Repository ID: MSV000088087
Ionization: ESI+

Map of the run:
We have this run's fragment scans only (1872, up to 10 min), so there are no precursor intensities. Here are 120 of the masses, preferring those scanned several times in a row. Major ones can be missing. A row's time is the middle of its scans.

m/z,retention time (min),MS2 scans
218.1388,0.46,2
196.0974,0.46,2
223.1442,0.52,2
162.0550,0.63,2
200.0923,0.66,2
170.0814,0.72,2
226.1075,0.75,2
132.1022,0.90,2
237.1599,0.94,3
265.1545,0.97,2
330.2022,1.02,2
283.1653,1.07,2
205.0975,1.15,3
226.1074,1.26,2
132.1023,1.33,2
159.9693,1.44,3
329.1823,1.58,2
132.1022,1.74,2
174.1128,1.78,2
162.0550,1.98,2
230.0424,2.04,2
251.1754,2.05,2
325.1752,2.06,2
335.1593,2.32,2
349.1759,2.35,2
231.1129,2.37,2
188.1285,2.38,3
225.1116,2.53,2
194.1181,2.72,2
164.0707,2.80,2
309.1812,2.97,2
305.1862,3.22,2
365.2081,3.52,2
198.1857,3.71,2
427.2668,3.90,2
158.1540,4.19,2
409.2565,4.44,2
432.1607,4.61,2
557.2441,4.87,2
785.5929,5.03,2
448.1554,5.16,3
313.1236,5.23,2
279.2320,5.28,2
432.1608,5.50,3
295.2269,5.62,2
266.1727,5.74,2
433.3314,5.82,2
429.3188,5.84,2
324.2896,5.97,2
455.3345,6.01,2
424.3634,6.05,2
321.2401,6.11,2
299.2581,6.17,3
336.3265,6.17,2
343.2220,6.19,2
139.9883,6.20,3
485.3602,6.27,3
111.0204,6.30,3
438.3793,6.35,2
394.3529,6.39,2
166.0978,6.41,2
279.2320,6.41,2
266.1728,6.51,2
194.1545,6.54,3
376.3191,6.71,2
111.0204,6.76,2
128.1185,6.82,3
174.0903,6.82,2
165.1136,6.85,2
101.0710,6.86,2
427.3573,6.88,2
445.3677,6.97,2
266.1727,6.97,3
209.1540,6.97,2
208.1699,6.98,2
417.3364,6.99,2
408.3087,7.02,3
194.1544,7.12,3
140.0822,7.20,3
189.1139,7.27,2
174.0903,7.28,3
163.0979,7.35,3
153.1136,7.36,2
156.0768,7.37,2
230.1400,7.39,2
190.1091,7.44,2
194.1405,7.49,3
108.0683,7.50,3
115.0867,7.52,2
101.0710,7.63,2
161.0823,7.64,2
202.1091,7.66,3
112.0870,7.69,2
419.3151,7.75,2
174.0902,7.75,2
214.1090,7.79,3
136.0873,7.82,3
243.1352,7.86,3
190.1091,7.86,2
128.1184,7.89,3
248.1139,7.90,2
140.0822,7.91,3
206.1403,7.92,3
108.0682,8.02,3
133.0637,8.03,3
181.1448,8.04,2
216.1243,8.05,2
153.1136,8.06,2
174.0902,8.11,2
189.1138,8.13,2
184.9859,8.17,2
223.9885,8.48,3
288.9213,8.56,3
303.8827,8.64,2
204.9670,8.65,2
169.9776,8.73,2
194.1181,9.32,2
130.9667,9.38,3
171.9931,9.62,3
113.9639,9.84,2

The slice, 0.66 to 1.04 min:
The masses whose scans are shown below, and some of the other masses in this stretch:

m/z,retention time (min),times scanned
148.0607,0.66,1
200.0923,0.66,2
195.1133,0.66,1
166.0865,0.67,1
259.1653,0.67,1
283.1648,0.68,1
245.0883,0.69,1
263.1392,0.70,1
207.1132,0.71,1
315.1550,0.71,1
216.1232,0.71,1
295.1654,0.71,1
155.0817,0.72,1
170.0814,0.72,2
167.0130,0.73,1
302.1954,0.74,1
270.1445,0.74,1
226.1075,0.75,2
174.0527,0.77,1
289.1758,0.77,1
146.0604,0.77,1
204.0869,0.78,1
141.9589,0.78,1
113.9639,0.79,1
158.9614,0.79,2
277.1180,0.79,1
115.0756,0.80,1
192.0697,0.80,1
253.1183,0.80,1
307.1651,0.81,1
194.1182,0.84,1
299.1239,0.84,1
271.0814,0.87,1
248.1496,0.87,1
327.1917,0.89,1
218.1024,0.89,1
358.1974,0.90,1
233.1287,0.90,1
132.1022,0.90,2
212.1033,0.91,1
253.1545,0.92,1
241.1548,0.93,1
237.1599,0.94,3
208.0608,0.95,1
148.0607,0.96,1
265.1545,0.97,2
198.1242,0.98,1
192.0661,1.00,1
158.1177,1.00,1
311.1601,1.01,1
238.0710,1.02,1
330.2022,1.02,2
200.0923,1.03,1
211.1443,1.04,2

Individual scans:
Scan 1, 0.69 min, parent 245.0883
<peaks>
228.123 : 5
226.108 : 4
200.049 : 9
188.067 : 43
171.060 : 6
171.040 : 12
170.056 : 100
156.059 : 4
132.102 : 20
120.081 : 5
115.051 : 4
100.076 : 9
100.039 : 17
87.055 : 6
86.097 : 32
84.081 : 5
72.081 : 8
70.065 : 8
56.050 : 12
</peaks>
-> Ion C8H13N4O5+, likely [M+H]+ of C8H12N4O5; structure open. (p = 0.89). Class: Carboxylic acids and derivatives.
Peak formulas, by exact mass: 56.050 C3H6N+; 70.065 C4H8N+; 72.081 C4H10N+; 84.081 C5H10N+; 86.097 C5H12N+; 87.055 C3H7N2O+; 100.039 C4H6NO2+; 100.076 C5H10NO+; 115.051 C4H7N2O2+; 170.056 C6H8N3O3+; 171.040 C6H7N2O4+; 188.067 C6H10N3O4+

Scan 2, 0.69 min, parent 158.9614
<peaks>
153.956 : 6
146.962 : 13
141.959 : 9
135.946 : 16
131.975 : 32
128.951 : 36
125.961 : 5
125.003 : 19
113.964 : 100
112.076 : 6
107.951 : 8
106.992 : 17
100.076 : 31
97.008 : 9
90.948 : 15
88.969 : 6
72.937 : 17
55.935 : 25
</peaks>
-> Likely salt cluster ion. (p = 0.80)

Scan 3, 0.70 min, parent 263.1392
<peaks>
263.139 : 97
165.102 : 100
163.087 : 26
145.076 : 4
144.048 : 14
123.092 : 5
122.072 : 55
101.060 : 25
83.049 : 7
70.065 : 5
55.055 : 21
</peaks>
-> Ion formula C14H19N2O3+; adduct and structure open. This scan alone may not settle the call. (p = 0.92).
Peak formulas, by exact mass: 55.055 C4H7+; 70.065 C4H8N+; 83.049 C5H7O+; 101.060 C5H9O2+; 123.092 C7H11N2+; 145.076 C9H9N2+; 163.087 C9H11N2O+; 165.102 C9H13N2O+; 263.139 precursor

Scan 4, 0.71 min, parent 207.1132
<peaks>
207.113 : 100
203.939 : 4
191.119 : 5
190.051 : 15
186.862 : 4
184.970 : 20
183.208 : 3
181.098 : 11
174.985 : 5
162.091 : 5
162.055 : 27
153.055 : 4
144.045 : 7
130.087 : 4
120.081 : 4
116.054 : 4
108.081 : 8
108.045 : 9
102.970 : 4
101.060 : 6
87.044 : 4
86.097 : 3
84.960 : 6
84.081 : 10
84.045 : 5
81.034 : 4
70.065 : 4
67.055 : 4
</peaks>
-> Tentative composition C11H15N2O2+. (p = 0.59).
Peak formulas, by exact mass: 67.055 C5H7+; 70.065 C4H8N+; 81.034 C5H5O+; 84.045 C4H6NO+; 84.081 C5H10N+; 86.097 C5H12N+; 87.044 C4H7O2+; 101.060 C5H9O2+; 108.045 C6H6NO+; 108.081 C7H10N+; 120.081 C8H10N+; 130.087 C6H12NO2+; 144.045 C9H6NO+; 162.055 C9H8NO2+; 162.091 C10H12NO+; 181.098 C9H13N2O2+; 207.113 precursor

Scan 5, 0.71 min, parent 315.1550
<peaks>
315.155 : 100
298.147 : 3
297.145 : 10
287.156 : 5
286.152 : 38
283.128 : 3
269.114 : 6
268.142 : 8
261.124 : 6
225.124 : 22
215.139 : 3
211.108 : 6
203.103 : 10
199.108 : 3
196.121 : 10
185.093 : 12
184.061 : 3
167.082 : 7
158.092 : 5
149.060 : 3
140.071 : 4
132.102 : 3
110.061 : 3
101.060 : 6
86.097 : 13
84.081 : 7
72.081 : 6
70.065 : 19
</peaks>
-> Tentative composition C14H23N2O6+. (p = 0.81).
Peak formulas, by exact mass: 70.065 C4H8N+; 72.081 C4H10N+; 84.081 C5H10N+; 86.097 C5H12N+; 101.060 C5H9O2+; 110.061 C6H8NO+; 132.102 C6H14NO2+; 140.071 C7H10NO2+; 149.060 C9H9O2+; 167.082 C8H11N2O2+; 184.061 C8H10NO4+; 185.093 C8H13N2O3+; 196.121 C10H16N2O2+•; 199.108 C9H15N2O3+; 203.103 C8H15N2O4+; 211.108 C10H15N2O3+; 215.139 C10H19N2O3+; 225.124 C11H17N2O3+; 261.124 C14H17N2O3+; 268.142 C13H20N2O4+•; 269.114 C12H17N2O5+; 286.152 C13H22N2O5+•; 297.145 C14H21N2O5+; 315.155 precursor

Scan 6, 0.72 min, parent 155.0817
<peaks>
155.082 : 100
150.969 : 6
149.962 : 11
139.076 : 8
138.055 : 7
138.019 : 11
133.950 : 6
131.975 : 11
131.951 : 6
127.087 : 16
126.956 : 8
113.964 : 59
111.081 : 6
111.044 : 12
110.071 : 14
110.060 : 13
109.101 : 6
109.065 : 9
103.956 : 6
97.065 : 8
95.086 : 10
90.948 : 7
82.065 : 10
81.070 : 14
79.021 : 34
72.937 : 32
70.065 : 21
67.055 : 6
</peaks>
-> Ion C7H11N2O2+, likely [M+H]+ of C7H10N2O2; structure open.

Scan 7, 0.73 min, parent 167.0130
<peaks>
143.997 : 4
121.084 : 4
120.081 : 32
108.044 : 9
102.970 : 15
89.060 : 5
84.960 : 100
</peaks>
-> Likely calcium adduct ion: CaC5H7N2O2+. (p = 0.86)

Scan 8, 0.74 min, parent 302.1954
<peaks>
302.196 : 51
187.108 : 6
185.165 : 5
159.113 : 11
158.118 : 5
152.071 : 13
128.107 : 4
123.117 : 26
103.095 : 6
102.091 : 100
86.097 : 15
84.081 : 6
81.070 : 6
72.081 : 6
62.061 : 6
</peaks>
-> Ion C15H28NO5+, likely [M+H]+ of C15H27NO5; structure open. (p = 0.73).
Peak formulas, by exact mass: 62.061 C2H8NO+; 72.081 C4H10N+; 81.070 C6H9+; 84.081 C5H10N+; 86.097 C5H12N+; 102.091 C5H12NO+; 123.117 C9H15+; 128.107 C7H14NO+; 152.071 C8H10NO2+; 158.118 C8H16NO2+; 302.196 precursor

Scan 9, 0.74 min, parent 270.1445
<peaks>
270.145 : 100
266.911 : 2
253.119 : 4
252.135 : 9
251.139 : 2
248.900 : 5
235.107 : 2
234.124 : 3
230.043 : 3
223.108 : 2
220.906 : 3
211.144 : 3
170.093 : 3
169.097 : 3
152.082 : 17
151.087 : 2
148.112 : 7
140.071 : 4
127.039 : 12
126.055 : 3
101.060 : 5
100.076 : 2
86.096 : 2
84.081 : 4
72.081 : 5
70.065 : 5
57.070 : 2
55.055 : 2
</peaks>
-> Tentative composition C12H20N3O4+. This scan alone may not settle the call. (p = 0.80).
Peak formulas, by exact mass: 55.055 C4H7+; 57.070 C4H9+; 70.065 C4H8N+; 72.081 C4H10N+; 84.081 C5H10N+; 86.096 C5H12N+; 100.076 C5H10NO+; 101.060 C5H9O2+; 126.055 C6H8NO2+; 127.039 C6H7O3+; 140.071 C7H10NO2+; 148.112 C10H14N+; 151.087 C8H11N2O+; 152.082 C7H10N3O+; 169.097 C8H13N2O2+; 170.093 C7H12N3O2+; 211.144 C11H19N2O2+; 223.108 C11H15N2O3+; 234.124 C12H16N3O2+; 252.135 C12H18N3O3+; 253.119 C12H17N2O4+; 270.145 precursor

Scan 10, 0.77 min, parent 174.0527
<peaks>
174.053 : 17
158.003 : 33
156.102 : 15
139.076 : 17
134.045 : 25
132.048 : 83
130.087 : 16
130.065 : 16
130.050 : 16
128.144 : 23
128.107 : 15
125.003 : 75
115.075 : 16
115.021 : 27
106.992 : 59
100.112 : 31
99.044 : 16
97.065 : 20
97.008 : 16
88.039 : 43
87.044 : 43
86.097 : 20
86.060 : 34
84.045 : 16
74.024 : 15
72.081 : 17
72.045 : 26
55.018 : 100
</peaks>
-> Ion formula C8H9NNaO2+; adduct and structure open. This ion alone may not settle the call.

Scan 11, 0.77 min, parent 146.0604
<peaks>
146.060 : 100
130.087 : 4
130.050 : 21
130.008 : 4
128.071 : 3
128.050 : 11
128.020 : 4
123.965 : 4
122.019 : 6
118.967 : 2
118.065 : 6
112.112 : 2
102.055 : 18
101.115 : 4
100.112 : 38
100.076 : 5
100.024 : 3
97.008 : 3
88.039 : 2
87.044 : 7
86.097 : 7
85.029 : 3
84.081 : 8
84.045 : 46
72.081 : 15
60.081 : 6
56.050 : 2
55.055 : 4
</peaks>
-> Ion formula C9H8NO+; adduct and structure open.

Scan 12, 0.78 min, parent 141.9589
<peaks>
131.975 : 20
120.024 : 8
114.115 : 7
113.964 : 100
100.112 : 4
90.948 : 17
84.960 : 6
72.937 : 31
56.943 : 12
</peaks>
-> Likely inorganic or metal-containing ion. (p = 0.80)

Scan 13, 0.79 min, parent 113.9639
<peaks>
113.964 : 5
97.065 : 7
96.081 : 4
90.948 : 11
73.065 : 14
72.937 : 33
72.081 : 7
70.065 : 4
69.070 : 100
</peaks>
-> Likely iron adduct ion: FeC2H4NO+. This scan alone may not settle the call. (p = 0.95)

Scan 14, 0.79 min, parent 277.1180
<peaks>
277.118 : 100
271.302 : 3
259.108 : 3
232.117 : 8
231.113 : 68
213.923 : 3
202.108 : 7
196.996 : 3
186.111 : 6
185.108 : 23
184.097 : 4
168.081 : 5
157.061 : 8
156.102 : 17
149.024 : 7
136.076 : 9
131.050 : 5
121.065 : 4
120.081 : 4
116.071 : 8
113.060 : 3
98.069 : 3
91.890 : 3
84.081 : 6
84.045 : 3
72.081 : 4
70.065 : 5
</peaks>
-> Ion C14H17N2O4+, likely [M+H]+ of C14H16N2O4; structure open. (p = 0.71).
Peak formulas, by exact mass: 70.065 C4H8N+; 72.081 C4H10N+; 84.045 C4H6NO+; 84.081 C5H10N+; 113.060 C6H9O2+; 116.071 C5H10NO2+; 120.081 C8H10N+; 121.065 C8H9O+; 131.050 C9H7O+; 136.076 C8H10NO+; 149.024 C8H5O3+; 156.102 C8H14NO2+; 157.061 C6H9N2O3+; 168.081 C12H10N+; 184.097 C9H14NO3+; 185.108 C12H13N2+; 231.113 C13H15N2O2+; 259.108 C14H15N2O3+; 277.118 precursor

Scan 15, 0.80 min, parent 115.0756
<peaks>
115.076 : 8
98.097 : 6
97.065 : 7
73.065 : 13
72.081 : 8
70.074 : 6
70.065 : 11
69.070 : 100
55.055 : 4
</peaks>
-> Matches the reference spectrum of Gamma-Caprolactone. Formula C6H10O2, ion [M+H]+, structure CCC1CCC(=O)O1.
Peak formulas, by exact mass: 55.055 C4H7+; 69.070 C5H9+; 73.065 C4H9O+; 97.065 C6H9O+; 115.076 precursor

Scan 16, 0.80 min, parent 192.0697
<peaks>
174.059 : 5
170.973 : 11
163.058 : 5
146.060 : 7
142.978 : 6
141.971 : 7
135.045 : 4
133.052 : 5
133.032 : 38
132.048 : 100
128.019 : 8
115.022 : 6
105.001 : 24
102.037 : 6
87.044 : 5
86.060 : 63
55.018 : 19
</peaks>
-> Likely 3-(2-acetamidoethylsulfanyl)propanoic acid, CC(=O)NCCSCCC(=O)O (C7H13NO3S, [M+H]+). (p = 0.72).
Structure candidates for C7H13NO3S [M+H]+, most likely first: 0.72 3-(2-acetamidoethylsulfanyl)propanoic acid, CC(=O)NCCSCCC(=O)O; 0.28 other
Peak formulas, by exact mass: 55.018 C3H3O+; 86.060 C4H8NO+ from *CCNC(C)=O; 87.044 C4H7O2+; 102.037 C4H8NS+; 105.001 C3H5O2S+; 115.022 C5H7OS+; 132.048 C5H10NOS+ from *CSCCNC(C)=O; 133.032 C5H9O2S+ from *CCSCCC(=O)O; 174.059 C7H12NO2S+

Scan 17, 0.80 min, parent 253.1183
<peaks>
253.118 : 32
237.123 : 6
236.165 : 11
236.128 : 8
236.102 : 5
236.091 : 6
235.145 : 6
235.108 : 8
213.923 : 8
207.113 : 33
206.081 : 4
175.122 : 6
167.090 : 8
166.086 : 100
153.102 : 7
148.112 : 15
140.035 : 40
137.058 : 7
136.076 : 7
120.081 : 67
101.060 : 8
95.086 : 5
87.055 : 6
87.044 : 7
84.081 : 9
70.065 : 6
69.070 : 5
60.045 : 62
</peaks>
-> Level 3: C12H16N2O4 | [M+H]+ | Ser-phe or isomer | NC(CO)C(=O)NC(Cc1ccccc1)C(=O)O.
Peak formulas, by exact mass: 60.045 C2H6NO+; 69.070 C5H9+; 70.065 C4H8N+; 84.081 C5H10N+; 87.055 C3H7N2O+; 95.086 C7H11+; 120.081 C8H10N+; 136.076 C8H10NO+; 166.086 C9H12NO2+; 207.113 C11H15N2O2+; 235.108 C12H15N2O3+; 253.118 precursor

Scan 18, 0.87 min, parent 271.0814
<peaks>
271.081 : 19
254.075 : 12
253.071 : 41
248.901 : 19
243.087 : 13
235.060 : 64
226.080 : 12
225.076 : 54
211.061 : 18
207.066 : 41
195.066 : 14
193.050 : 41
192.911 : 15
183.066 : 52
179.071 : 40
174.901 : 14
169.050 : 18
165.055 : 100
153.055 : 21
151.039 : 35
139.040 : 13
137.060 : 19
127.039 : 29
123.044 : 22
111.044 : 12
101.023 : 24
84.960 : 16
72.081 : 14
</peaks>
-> Ion C12H15O7+, likely [M+H]+ of C12H14O7; structure open. (p = 0.89).
Peak formulas, by exact mass: 101.023 C4H5O3+; 111.044 C6H7O2+; 123.044 C7H7O2+; 127.039 C6H7O3+; 137.060 C8H9O2+; 139.040 C7H7O3+; 151.039 C8H7O3+; 153.055 C8H9O3+; 165.055 C9H9O3+; 169.050 C8H9O4+; 179.071 C10H11O3+; 183.066 C9H11O4+; 193.050 C10H9O4+; 195.066 C10H11O4+; 207.066 C11H11O4+; 211.061 C10H11O5+; 225.076 C11H13O5+; 235.060 C12H11O5+; 243.087 C11H15O6+; 253.071 C12H13O6+; 271.081 precursor

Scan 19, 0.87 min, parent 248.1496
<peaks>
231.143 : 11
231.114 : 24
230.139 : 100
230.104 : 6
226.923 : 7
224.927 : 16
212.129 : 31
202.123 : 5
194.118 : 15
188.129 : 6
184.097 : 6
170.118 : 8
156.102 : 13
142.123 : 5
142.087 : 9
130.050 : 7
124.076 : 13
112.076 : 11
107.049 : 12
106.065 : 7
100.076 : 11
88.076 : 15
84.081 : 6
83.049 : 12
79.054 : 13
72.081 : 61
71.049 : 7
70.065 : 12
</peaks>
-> Ion C11H22NO5+, likely [M+H]+ of C11H21NO5; structure open. (p = 0.97).
Peak formulas, by exact mass: 70.065 C4H8N+; 71.049 C4H7O+; 72.081 C4H10N+; 79.054 C6H7+; 83.049 C5H7O+; 84.081 C5H10N+; 88.076 C4H10NO+; 100.076 C5H10NO+; 106.065 C7H8N+; 107.049 C7H7O+; 112.076 C6H10NO+; 124.076 C7H10NO+; 130.050 C5H8NO3+; 142.087 C7H12NO2+; 142.123 C8H16NO+; 156.102 C8H14NO2+; 170.118 C9H16NO2+; 184.097 C9H14NO3+; 188.129 C9H18NO3+; 194.118 C11H16NO2+; 212.129 C11H18NO3+; 230.139 C11H20NO4+

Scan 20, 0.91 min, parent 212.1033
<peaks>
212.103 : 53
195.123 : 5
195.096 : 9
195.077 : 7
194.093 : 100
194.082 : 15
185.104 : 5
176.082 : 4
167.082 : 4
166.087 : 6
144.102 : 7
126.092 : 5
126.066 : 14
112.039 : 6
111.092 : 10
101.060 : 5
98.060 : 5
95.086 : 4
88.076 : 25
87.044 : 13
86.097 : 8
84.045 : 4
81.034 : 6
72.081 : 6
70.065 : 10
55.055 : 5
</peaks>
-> Ion C9H14N3O3+, likely [M+H]+ of C9H13N3O3; structure open. (p = 0.90).
Peak formulas, by exact mass: 55.055 C4H7+; 70.065 C4H8N+; 72.081 C4H10N+; 81.034 C5H5O+; 84.045 C4H6NO+; 86.097 C5H12N+; 87.044 C4H7O2+; 88.076 C4H10NO+; 95.086 C7H11+; 98.060 C5H8NO+; 101.060 C5H9O2+; 111.092 C6H11N2+; 112.039 C5H6NO2+; 126.066 C5H8N3O+; 126.092 C7H12NO+; 144.102 C7H14NO2+; 167.082 C8H11N2O2+; 176.082 C9H10N3O+; 194.093 C9H12N3O2+; 195.077 C9H11N2O3+; 212.103 precursor

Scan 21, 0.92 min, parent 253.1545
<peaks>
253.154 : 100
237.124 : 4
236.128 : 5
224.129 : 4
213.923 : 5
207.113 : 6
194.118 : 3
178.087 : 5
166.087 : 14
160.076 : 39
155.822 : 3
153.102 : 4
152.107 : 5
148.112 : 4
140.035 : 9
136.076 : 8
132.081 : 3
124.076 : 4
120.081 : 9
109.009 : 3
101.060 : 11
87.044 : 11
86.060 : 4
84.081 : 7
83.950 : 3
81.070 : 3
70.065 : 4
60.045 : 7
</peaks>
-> Ion C13H21N2O3+; neutral C13H20N2O3, RDBE 5; structure open.
Peak formulas, by exact mass: 60.045 C2H6NO+; 70.065 C4H8N+; 81.070 C6H9+; 84.081 C5H10N+; 86.060 C4H8NO+; 87.044 C4H7O2+; 101.060 C5H9O2+; 120.081 C8H10N+; 124.076 C7H10NO+; 132.081 C9H10N+; 136.076 C8H10NO+; 140.035 C6H6NO3+; 148.112 C10H14N+; 152.107 C9H14NO+; 153.102 C8H13N2O+; 160.076 C10H10NO+; 166.087 C9H12NO2+; 178.087 C10H12NO2+; 194.118 C11H16NO2+; 207.113 C11H15N2O2+; 224.129 C12H18NO3+; 236.128 C13H18NO3+; 237.124 C12H17N2O3+; 253.154 precursor

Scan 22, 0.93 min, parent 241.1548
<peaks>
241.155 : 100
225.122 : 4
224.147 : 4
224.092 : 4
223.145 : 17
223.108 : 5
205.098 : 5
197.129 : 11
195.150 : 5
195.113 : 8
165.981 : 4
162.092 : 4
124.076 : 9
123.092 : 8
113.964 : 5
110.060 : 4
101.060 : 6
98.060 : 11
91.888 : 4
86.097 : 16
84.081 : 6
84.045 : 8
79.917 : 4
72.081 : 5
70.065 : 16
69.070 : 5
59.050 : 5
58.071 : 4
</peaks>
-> Ion C12H21N2O3+, likely [M+H]+ of C12H20N2O3; structure open. (p = 0.72).
Peak formulas, by exact mass: 59.050 C3H7O+; 69.070 C5H9+; 70.065 C4H8N+; 72.081 C4H10N+; 84.045 C4H6NO+; 84.081 C5H10N+; 86.097 C5H12N+; 98.060 C5H8NO+; 101.060 C5H9O2+; 110.060 C6H8NO+; 123.092 C7H11N2+; 124.076 C7H10NO+; 162.092 C10H12NO+; 195.113 C10H15N2O2+; 195.150 C11H19N2O+; 197.129 C10H17N2O2+; 223.145 C12H19N2O2+; 241.155 precursor

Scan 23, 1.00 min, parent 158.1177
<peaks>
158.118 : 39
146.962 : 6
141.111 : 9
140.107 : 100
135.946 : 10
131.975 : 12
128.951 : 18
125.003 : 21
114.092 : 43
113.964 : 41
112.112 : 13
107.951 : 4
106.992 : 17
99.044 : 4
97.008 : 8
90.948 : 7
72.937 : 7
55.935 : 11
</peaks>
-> Ion formula C8H16NO2+; adduct and structure open. (p = 1.00).
Peak formulas, by exact mass: 99.044 C5H7O2+; 112.112 C7H14N+; 114.092 C6H12NO+; 140.107 C8H14NO+; 158.118 precursor

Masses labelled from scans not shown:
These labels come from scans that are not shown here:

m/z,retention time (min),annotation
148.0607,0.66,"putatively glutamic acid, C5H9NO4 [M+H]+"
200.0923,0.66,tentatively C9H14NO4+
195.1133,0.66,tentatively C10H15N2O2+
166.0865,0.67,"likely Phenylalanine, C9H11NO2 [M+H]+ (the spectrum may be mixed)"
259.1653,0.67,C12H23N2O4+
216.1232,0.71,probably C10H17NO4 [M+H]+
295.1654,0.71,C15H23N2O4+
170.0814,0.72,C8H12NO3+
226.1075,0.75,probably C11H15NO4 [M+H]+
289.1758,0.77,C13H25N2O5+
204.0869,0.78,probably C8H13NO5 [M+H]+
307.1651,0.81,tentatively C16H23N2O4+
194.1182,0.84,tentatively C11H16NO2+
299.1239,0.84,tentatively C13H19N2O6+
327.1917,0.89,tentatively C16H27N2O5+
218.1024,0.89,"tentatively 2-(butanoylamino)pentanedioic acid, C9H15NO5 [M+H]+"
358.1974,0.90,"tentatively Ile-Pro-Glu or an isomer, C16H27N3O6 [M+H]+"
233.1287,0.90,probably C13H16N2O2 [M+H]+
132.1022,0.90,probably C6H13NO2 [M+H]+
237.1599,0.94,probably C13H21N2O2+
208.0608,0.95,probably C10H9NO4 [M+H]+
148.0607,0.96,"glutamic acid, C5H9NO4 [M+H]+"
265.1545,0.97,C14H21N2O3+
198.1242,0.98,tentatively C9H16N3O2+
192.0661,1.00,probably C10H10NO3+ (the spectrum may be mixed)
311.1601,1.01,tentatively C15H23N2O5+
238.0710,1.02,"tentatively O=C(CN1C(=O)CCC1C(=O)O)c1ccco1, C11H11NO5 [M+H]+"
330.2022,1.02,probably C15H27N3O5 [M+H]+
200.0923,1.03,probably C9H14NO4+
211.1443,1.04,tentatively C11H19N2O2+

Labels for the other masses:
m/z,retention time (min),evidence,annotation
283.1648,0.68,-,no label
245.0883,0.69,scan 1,probably C8H12N4O5 [M+H]+
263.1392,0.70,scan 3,probably C14H19N2O3+
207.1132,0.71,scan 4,tentatively C11H15N2O2+
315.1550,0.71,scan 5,tentatively C14H23N2O6+
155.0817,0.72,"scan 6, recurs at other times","probably C7H10N2O2 [M+H]+ (perhaps background, or a peak's tail)"
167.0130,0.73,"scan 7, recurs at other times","probably a calcium adduct ion (perhaps background, or a peak's tail)"
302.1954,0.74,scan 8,probably C15H27NO5 [M+H]+
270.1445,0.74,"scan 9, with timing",probably [M+NH4]+ of the molecule that gives 253.1183 (tentatively Ser-phe or an isomer)
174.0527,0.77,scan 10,probably C8H9NNaO2+
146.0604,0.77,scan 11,probably C9H8NO+
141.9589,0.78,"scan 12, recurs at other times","probably an inorganic or metal-containing ion (perhaps background, or a peak's tail)"
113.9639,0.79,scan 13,probably an iron adduct ion
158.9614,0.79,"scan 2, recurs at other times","probably a salt cluster ion (perhaps background, or a peak's tail)"
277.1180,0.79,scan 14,probably C14H16N2O4 [M+H]+
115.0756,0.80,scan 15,"putatively Gamma-Caprolactone, C6H10O2 [M+H]+"
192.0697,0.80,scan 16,"likely 3-(2-acetamidoethylsulfanyl)propanoic acid, C7H13NO3S [M+H]+"
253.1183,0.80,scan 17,"tentatively Ser-phe or an isomer, C12H16N2O4 [M+H]+"
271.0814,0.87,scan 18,probably C12H14O7 [M+H]+
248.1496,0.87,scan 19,probably C11H21NO5 [M+H]+
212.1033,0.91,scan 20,probably C9H13N3O3 [M+H]+
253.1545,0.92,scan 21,C13H21N2O3+
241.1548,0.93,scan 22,probably C12H20N2O3 [M+H]+
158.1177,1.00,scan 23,C8H16NO2+

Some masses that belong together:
- At 0.80 min, 2 masses probably come from one molecule, tentatively Ser-phe or an isomer (C12H16N2O4): 253.1183 [M+H]+ and 270.1445 [M+NH4]+.